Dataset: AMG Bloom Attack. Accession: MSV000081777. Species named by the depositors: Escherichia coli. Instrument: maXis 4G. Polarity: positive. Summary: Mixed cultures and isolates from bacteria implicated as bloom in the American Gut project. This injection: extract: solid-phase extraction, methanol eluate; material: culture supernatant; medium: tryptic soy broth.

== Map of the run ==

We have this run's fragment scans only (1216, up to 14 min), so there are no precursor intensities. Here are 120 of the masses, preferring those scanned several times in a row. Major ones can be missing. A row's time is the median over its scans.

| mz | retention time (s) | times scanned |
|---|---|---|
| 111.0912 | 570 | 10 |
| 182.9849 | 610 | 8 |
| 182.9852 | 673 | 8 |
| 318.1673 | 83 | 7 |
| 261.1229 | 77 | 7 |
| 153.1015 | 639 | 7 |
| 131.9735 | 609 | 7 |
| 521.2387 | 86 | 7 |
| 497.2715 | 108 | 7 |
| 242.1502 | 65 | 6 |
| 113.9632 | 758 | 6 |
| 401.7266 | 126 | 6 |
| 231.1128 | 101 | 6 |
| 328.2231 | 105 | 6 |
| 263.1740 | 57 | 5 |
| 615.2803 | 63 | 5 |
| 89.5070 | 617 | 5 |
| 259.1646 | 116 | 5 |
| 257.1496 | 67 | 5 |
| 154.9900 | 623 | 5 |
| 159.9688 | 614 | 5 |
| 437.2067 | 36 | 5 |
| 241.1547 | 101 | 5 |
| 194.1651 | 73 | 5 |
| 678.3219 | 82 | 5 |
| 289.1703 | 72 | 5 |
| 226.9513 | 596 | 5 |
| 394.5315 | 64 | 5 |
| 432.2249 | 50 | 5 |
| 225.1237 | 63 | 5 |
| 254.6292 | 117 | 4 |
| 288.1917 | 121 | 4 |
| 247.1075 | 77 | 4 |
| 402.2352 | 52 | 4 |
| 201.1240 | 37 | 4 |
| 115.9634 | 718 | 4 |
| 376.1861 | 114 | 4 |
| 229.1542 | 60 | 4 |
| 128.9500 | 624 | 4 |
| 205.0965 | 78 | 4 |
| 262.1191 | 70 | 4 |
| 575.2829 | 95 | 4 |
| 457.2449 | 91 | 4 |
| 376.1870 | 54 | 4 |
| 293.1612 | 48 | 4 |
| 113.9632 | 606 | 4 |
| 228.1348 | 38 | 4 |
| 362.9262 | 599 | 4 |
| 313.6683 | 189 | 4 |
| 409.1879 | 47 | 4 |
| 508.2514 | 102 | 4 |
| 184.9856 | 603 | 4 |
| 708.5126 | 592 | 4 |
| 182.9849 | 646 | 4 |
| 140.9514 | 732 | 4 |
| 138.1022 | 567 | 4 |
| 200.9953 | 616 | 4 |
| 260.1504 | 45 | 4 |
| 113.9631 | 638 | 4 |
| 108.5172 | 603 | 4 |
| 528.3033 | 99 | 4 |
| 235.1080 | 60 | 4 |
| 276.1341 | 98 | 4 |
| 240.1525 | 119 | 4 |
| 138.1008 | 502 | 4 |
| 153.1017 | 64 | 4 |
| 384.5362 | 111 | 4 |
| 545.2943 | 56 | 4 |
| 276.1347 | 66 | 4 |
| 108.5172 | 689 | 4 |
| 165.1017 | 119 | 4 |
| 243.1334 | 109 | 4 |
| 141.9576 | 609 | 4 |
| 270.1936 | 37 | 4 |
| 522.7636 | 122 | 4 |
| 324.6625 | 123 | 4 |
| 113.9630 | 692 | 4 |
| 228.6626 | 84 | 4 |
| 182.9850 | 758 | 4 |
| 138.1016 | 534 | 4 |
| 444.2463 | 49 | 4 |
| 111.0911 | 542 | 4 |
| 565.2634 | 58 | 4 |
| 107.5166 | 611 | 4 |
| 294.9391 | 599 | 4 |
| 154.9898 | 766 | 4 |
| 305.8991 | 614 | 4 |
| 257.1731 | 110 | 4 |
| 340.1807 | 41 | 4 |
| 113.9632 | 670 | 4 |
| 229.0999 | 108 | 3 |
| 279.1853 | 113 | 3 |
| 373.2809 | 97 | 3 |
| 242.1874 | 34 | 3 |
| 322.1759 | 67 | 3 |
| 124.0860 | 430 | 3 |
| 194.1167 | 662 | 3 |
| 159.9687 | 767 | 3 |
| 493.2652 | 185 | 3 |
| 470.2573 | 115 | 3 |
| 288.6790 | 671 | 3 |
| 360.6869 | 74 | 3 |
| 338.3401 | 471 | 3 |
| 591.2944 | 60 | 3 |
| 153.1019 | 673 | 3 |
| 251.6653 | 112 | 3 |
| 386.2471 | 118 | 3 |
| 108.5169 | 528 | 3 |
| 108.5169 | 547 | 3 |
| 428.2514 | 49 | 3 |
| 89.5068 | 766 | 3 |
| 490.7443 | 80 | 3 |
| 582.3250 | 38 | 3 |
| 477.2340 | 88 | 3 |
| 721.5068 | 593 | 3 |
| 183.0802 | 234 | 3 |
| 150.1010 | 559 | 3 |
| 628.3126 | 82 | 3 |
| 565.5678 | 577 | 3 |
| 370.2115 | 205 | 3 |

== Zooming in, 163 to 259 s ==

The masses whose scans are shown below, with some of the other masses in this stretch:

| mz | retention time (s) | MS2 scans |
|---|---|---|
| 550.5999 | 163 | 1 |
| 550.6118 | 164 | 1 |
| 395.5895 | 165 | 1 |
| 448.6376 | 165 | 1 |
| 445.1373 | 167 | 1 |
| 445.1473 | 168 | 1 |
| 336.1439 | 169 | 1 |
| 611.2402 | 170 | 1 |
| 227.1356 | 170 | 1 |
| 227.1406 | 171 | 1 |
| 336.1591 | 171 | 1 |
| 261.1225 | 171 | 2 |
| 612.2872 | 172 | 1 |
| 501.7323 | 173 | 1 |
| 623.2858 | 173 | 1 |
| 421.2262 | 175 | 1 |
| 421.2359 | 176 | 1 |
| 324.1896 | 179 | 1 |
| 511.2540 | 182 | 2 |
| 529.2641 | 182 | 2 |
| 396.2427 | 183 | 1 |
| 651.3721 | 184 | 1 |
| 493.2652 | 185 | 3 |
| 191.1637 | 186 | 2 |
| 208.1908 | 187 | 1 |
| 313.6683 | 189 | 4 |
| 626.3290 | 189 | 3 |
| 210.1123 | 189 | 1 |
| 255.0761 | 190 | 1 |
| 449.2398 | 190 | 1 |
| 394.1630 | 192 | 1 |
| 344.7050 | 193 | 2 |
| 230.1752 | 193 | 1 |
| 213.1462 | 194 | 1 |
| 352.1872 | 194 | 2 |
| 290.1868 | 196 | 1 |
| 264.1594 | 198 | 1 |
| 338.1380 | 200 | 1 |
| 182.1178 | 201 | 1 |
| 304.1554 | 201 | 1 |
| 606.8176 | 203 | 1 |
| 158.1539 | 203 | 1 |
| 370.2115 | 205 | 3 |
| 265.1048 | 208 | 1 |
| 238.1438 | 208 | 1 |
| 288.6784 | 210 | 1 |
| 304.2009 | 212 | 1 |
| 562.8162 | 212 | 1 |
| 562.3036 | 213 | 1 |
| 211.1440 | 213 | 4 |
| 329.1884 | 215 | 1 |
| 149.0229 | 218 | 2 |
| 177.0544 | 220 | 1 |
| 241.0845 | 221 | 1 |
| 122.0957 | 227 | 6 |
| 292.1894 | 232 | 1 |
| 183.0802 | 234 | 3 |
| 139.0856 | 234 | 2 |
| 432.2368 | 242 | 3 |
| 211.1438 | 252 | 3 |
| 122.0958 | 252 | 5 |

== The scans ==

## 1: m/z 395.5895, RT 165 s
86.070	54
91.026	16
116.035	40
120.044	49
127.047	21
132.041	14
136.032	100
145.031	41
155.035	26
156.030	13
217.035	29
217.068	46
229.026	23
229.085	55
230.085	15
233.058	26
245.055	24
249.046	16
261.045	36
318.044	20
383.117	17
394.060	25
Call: Formula: undetermined. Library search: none.

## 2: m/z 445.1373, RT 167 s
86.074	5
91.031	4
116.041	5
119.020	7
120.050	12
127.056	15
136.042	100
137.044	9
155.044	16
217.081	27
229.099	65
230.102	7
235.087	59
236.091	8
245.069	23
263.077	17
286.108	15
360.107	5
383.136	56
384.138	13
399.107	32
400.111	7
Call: Candidate ion formulas, none certain: C21H25N4O3S2+ 0.12. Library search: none.

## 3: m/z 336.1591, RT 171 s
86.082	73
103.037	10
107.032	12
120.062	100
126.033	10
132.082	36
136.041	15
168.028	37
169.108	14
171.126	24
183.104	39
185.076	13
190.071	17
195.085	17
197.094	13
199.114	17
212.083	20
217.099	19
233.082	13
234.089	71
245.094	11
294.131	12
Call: Mass differences fit C3H9NO2 to 245.094. Fragments with one fitting formula: 107.032 C3H7O4+, 103.037 C4H7O3+. Candidate ion formulas, none certain: C13H26N3O5S+ 0.09. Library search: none.

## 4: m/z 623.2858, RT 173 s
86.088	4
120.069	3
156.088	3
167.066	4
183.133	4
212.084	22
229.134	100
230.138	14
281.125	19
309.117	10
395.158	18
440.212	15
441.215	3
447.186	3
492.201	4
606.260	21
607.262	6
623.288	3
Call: Mass differences fit NH3 to 606.260. Candidate ion formulas, none certain: C36H39N4O6+ 0.23. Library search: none.

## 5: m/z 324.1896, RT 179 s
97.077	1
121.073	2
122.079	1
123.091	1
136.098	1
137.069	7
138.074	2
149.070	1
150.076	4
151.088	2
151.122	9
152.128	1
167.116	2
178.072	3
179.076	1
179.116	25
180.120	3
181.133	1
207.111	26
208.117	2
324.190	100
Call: Ion C16H26N3O4+, likely [M+H]+ of C16H25N3O4; structure open. (p = 0.89). Likely class: Carboxylic acids and derivatives.
Assigned peaks:
- 122.079: C4H12NO3+
- 137.069: C7H9N2O+ loss of C9H17NO3
- 150.076: C5H12NO4+ loss of C11H14N2
- 151.122: C9H15N2+ loss of C7H11NO4
- 167.116: C9H15N2O+ loss of C7H11NO3
- 179.116: C10H15N2O+ loss of C6H11NO3
- 181.133: C10H17N2O+ loss of C6H9NO3
- 207.111: C11H15N2O2+ loss of C5H11NO2
- 324.190: C16H26N3O4+ (precursor)

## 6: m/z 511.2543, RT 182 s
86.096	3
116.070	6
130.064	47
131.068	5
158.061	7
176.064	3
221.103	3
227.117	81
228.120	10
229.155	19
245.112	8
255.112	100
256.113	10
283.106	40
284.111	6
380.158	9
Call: Ion C27H35N4O6+, likely [M+H]+ of C27H34N4O6; structure open. (p = 0.94).
Assigned peaks:
- 116.070: C5H10NO2+
- 130.064: C9H8N+
- 227.117: C14H15N2O+
- 229.155: C11H21N2O3+
- 245.112: C10H17N2O5+
- 255.112: C15H15N2O2+
- 283.106: C16H15N2O3+
- 380.158: C21H22N3O4+ loss of C6H13NO2

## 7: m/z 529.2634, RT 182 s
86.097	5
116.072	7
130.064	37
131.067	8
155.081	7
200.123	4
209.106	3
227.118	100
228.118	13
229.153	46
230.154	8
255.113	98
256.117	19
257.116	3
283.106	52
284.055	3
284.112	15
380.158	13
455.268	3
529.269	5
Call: Tentative composition C27H37N4O7+. Another ion of the same compound would help confirm this. (p = 0.84).
Assigned peaks:
- 86.097: C5H12N+
- 130.064: C9H8N+
- 155.081: C7H11N2O2+
- 227.118: C14H15N2O+
- 229.153: C11H21N2O3+
- 255.113: C15H15N2O2+
- 283.106: C16H15N2O3+
- 380.158: C21H22N3O4+ loss of C6H15NO3
- 529.269: C27H37N4O7+ (precursor)

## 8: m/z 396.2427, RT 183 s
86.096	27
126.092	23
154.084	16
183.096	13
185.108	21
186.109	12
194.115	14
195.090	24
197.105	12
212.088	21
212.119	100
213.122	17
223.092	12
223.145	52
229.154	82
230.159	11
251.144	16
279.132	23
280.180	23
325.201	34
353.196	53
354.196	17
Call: Mass differences fit C3H6 to 354.196. Fragments with one fitting formula: 86.096 C5H12N+. Formula: undetermined. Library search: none.

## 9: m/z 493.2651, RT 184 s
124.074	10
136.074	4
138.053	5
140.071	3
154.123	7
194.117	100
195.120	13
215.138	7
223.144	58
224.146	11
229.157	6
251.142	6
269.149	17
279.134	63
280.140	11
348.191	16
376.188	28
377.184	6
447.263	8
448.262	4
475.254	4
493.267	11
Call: Ion C24H37N4O7+, likely [M+H]+ of C24H36N4O7; structure open. (p = 0.87).
Assigned peaks:
- 154.123: C9H16NO+
- 194.117: C11H16NO2+
- 215.138: C10H19N2O3+
- 223.144: C12H19N2O2+
- 229.157: C16H21O+
- 251.142: C18H19O+
- 269.149: C13H21N2O4+
- 279.134: C14H19N2O4+
- 376.188: C19H26N3O5+ loss of C5H11NO2
- 447.263: C23H35N4O5+ loss of CH2O2
- 493.267: C24H37N4O7+ (precursor)

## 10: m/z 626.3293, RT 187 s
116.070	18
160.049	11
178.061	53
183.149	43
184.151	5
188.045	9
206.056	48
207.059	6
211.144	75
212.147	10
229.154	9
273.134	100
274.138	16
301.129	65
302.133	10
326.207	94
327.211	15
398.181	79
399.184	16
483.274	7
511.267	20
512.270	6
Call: Ion C31H44N7O7+, likely [M+H]+ of C31H43N7O7; structure open. (p = 0.96). Likely class: Carboxylic acids and derivatives.
Assigned peaks:
- 116.070: C5H10NO2+
- 178.061: C8H8N3O2+
- 183.149: C10H19N2O+
- 188.045: C9H6N3O2+
- 206.056: C9H8N3O3+
- 211.144: C11H19N2O2+
- 229.154: C11H21N2O3+

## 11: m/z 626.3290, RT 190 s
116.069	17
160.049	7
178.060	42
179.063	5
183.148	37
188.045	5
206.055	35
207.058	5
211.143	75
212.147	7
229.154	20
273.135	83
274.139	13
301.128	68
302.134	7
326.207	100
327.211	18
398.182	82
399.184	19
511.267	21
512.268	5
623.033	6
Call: Ion C31H44N7O7+, likely [M+H]+ of C31H43N7O7; structure open. (p = 0.96). Likely class: Carboxylic acids and derivatives.
Assigned peaks:
- 178.060: C8H8N3O2+
- 183.148: C10H19N2O+
- 188.045: C9H6N3O2+
- 206.055: C9H8N3O3+
- 211.143: C11H19N2O2+
- 229.154: C11H21N2O3+
- 398.182: C20H24N5O4+

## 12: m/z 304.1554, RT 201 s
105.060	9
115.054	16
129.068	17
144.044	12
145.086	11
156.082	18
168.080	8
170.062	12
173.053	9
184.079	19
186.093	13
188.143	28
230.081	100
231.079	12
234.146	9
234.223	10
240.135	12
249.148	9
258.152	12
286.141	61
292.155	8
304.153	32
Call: Ion formula C17H22NO4+; adduct and structure open. (p = 0.97).
Candidates for C17H21NO4 [M+H]+, with the chance of each:
- Hydromorphinol, CN1CCC23c4c5ccc(O)c4OC2C(O)CCC3(O)C1C5: 10%
- CCC(C)c1cccc(NC(=O)C23CC(C(=O)O)(CO2)C3)c1: 4%
- something else: 86%
Assigned peaks:
- 115.054: C9H7+ loss of C8H15NO4
- 144.044: C9H6NO+ loss of C8H16O3
- 145.086: C7H13O3+ loss of C10H9NO
- 156.082: C11H10N+ loss of C6H12O4
- 168.080: C12H10N+ loss of C5H12O4
- 188.143: C13H18N+ loss of C4H4O4
- 230.081: C13H12NO3+ loss of C4H10O
- 249.148: C15H21O3+ loss of C2HNO
- 286.141: C17H20NO3+ loss of H2O
- 304.153: C17H22NO4+ (precursor)

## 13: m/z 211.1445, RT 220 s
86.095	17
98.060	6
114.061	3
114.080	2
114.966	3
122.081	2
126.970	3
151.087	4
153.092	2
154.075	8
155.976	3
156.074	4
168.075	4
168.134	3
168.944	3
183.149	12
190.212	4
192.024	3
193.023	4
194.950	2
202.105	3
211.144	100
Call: Ion C11H19N2O2+, likely [M+H]+ of C11H18N2O2; structure open. (p = 0.80). Likely class: Carboxylic acids and derivatives.
Candidates for C11H18N2O2 [M+H]+, with the chance of each:
- Cyclo(proline-leucine), CC(C)CC1NC(=O)C2CCCN2C1=O: 19%
- something else: 81%
Assigned peaks:
- 86.095: C5H12N+ loss of C6H7NO2
- 98.060: C5H8NO+ loss of C6H11NO
- 151.087: C8H11N2O+ loss of C3H8O
- 153.092: C9H13O2+ loss of C2H6N2
- 183.149: C10H19N2O+ loss of CO
- 211.144: C11H19N2O2+ (precursor)

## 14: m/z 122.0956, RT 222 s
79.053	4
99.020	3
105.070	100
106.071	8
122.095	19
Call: Ion formula C8H12N+; adduct and structure open. (p = 0.98). Likely class: Benzene and substituted derivatives. A better scan would help confirm this.
Assigned peaks:
- 105.070: C8H9+ loss of NH3
- 122.095: C8H12N+ (precursor)

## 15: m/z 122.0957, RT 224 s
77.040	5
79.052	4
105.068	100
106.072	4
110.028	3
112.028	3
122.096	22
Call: Ion formula C8H12N+; adduct and structure open. (p = 0.98). Likely class: Benzene and substituted derivatives. A better scan would help confirm this.
Assigned peaks:
- 105.068: C8H9+ loss of NH3
- 122.096: C8H12N+ (precursor)

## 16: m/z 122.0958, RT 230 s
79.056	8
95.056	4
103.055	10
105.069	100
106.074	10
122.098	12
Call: Ion formula C8H12N+; adduct and structure open. (p = 1.00). Likely class: Benzene and substituted derivatives.
Assigned peaks:
- 79.056: C6H7+ loss of C2H5N
- 105.069: C8H9+ loss of NH3

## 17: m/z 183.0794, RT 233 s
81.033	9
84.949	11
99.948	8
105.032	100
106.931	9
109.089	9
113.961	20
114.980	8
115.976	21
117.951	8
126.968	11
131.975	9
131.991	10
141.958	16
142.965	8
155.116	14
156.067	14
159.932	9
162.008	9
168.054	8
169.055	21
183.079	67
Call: Ion formula C13H11O+; adduct and structure open. A better scan would help confirm this.

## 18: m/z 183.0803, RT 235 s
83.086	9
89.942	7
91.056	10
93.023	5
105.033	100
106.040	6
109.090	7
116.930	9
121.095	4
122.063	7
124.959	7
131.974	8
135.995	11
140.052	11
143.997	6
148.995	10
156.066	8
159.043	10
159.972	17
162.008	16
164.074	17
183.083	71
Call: Mass differences fit C6H6 to 105.033. Candidate ion formulas, none certain: C13H11O+ 0.46. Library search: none.

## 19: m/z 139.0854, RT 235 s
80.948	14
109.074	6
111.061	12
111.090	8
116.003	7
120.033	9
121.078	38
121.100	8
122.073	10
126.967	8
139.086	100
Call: Ion formula C7H11N2O+; adduct and structure open. A better scan would help confirm this.

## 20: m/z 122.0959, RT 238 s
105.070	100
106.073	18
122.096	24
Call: Ion formula C8H12N+; adduct and structure open. (p = 1.00). Likely class: Benzene and substituted derivatives.
Assigned peaks:
- 105.070: C8H9+ loss of NH3
- 122.096: C8H12N+ (precursor)

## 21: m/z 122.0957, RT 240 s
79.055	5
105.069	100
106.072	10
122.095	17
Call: Ion formula C8H12N+; adduct and structure open. (p = 1.00). Likely class: Benzene and substituted derivatives.
Assigned peaks:
- 79.055: C6H7+ loss of C2H5N
- 105.069: C8H9+ loss of NH3
- 122.095: C8H12N+ (precursor)

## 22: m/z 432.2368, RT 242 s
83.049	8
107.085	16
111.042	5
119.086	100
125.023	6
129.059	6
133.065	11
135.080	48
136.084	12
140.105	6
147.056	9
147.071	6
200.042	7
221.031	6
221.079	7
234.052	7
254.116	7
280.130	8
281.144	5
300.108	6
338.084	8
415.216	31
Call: Tentative composition C24H34NO6+. (p = 0.83).
Assigned peaks:
- 83.049: C5H7O+
- 107.085: C8H11+
- 111.042: C6H7O2+
- 119.086: C9H11+
- 125.023: C6H5O3+
- 133.065: C9H9O+
- 135.080: C9H11O+
- 140.105: C8H14NO+
- 221.079: C12H13O4+
- 234.052: C15H8NO2+
- 254.116: C16H16NO2+ loss of C8H18O4

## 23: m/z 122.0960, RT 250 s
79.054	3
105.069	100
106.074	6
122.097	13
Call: Ion formula C8H12N+; adduct and structure open. (p = 1.00). Likely class: Benzene and substituted derivatives.
Assigned peaks:
- 105.069: C8H9+ loss of NH3
- 122.097: C8H12N+ (precursor)

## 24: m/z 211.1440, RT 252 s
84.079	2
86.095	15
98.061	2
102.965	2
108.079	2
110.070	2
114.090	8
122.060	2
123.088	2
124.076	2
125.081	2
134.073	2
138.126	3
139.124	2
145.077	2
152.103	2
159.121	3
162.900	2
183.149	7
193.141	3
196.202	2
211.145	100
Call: [M+H]+ of C11H18N2O2; a weak lead is Cyclo(proline-leucine), CC(C)CC1NC(=O)C2CCCN2C1=O or something close to it. (p = 0.60). Likely class: Carboxylic acids and derivatives.
Candidates for C11H18N2O2 [M+H]+, with the chance of each:
- Cyclo(proline-leucine), CC(C)CC1NC(=O)C2CCCN2C1=O: 39%
- CCCCC1NC(=O)C2CCCN2C1=O: 6%
- something else: 55%
Assigned peaks:
- 84.079: C5H10N+ loss of C6H9NO2
- 86.095: C5H12N+ loss of C6H7NO2
- 98.061: C5H8NO+ loss of C6H11NO
- 114.090: C6H12NO+ loss of C5H7NO
- 122.060: C7H8NO+ loss of C4H11NO
- 124.076: C7H10NO+ loss of C4H9NO
- 138.126: C9H16N+ loss of C2H3NO2
- 139.124: C8H15N2+ loss of C3H4O2
- 145.077: C9H9N2+
- 183.149: C10H19N2O+ loss of CO
- 211.145: C11H19N2O2+ (precursor)

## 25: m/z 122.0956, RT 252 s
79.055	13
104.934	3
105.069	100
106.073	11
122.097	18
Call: Ion formula C8H12N+; adduct and structure open. (p = 1.00). Likely class: Benzene and substituted derivatives.
Assigned peaks:
- 79.055: C6H7+ loss of C2H5N
- 105.069: C8H9+ loss of NH3
- 122.097: C8H12N+ (precursor)

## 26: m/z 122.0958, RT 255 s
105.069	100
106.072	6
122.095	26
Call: Ion formula C8H12N+; adduct and structure open. (p = 1.00). Likely class: Benzene and substituted derivatives.
Assigned peaks:
- 105.069: C8H9+ loss of NH3
- 122.095: C8H12N+ (precursor)

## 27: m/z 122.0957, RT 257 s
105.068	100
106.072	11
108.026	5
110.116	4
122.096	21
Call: Ion formula C8H12N+; adduct and structure open. A better scan would help confirm this. (p = 0.96).
Assigned peaks:
- 105.068: C8H9+ loss of NH3
- 122.096: C8H12N+ (precursor)

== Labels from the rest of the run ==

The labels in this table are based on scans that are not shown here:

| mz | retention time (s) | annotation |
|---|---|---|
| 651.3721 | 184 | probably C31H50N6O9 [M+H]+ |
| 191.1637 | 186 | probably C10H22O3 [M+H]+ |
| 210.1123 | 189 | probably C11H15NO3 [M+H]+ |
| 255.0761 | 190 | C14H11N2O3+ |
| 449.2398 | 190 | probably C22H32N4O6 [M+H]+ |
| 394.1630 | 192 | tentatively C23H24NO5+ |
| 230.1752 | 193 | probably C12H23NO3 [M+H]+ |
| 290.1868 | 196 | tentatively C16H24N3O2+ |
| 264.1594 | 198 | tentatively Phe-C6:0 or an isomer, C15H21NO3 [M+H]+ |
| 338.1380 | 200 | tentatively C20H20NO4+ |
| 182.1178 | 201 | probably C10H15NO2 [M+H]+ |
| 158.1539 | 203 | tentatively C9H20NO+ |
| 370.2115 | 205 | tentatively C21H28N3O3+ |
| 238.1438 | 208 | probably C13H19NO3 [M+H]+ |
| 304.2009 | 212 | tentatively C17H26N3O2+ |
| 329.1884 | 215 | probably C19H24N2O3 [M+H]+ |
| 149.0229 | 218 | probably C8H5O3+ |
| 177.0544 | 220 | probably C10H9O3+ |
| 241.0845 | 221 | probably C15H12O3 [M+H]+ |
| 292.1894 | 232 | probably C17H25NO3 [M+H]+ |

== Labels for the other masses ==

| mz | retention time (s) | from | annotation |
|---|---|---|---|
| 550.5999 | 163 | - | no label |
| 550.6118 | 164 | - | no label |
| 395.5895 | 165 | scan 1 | no label |
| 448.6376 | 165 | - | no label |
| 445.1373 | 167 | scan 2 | no label |
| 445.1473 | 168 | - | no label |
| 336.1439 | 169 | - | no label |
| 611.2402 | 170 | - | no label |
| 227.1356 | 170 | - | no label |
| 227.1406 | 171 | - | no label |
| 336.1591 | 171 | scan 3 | no label |
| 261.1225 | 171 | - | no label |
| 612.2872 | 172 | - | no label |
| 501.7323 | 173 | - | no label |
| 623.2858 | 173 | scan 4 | no label |
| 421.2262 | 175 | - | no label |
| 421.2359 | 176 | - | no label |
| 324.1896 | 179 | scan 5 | probably C16H25N3O4 [M+H]+ |
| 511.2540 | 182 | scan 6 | probably C27H34N4O6 [M+H]+ |
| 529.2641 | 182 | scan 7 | tentatively C27H37N4O7+ |
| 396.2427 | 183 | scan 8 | no label |
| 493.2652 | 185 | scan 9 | probably C24H36N4O7 [M+H]+ |
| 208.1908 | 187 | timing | probably [M+NH4]+ of the molecule that gives 191.1637 (C10H22O3) |
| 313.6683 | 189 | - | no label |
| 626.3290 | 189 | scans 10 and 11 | probably C31H43N7O7 [M+H]+ |
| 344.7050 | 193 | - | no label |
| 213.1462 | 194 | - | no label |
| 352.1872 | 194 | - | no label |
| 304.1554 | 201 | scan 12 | C17H22NO4+ |
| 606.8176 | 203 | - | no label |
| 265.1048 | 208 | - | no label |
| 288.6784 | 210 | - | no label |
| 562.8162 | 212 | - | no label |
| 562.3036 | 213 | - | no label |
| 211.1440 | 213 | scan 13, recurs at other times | probably C11H18N2O2 [M+H]+ (perhaps background, or a peak's tail) |
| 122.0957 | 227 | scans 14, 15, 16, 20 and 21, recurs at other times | probably C8H12N+ (perhaps background, or a peak's tail) |
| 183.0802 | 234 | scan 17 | probably C13H11O+ |
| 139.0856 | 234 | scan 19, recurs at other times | probably C7H11N2O+ (perhaps background, or a peak's tail) |
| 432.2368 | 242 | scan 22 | tentatively C24H34NO6+ |
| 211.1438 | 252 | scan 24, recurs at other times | tentatively Cyclo(proline-leucine) or an isomer, C11H18N2O2 [M+H]+ (perhaps background, or a peak's tail) |
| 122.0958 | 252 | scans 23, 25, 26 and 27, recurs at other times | C8H12N+ (perhaps background, or a peak's tail) |

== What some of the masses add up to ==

- At 186 s, 2 masses probably come from one molecule, C10H22O3: 191.1637 [M+H]+ and 208.1908 [M+NH4]+.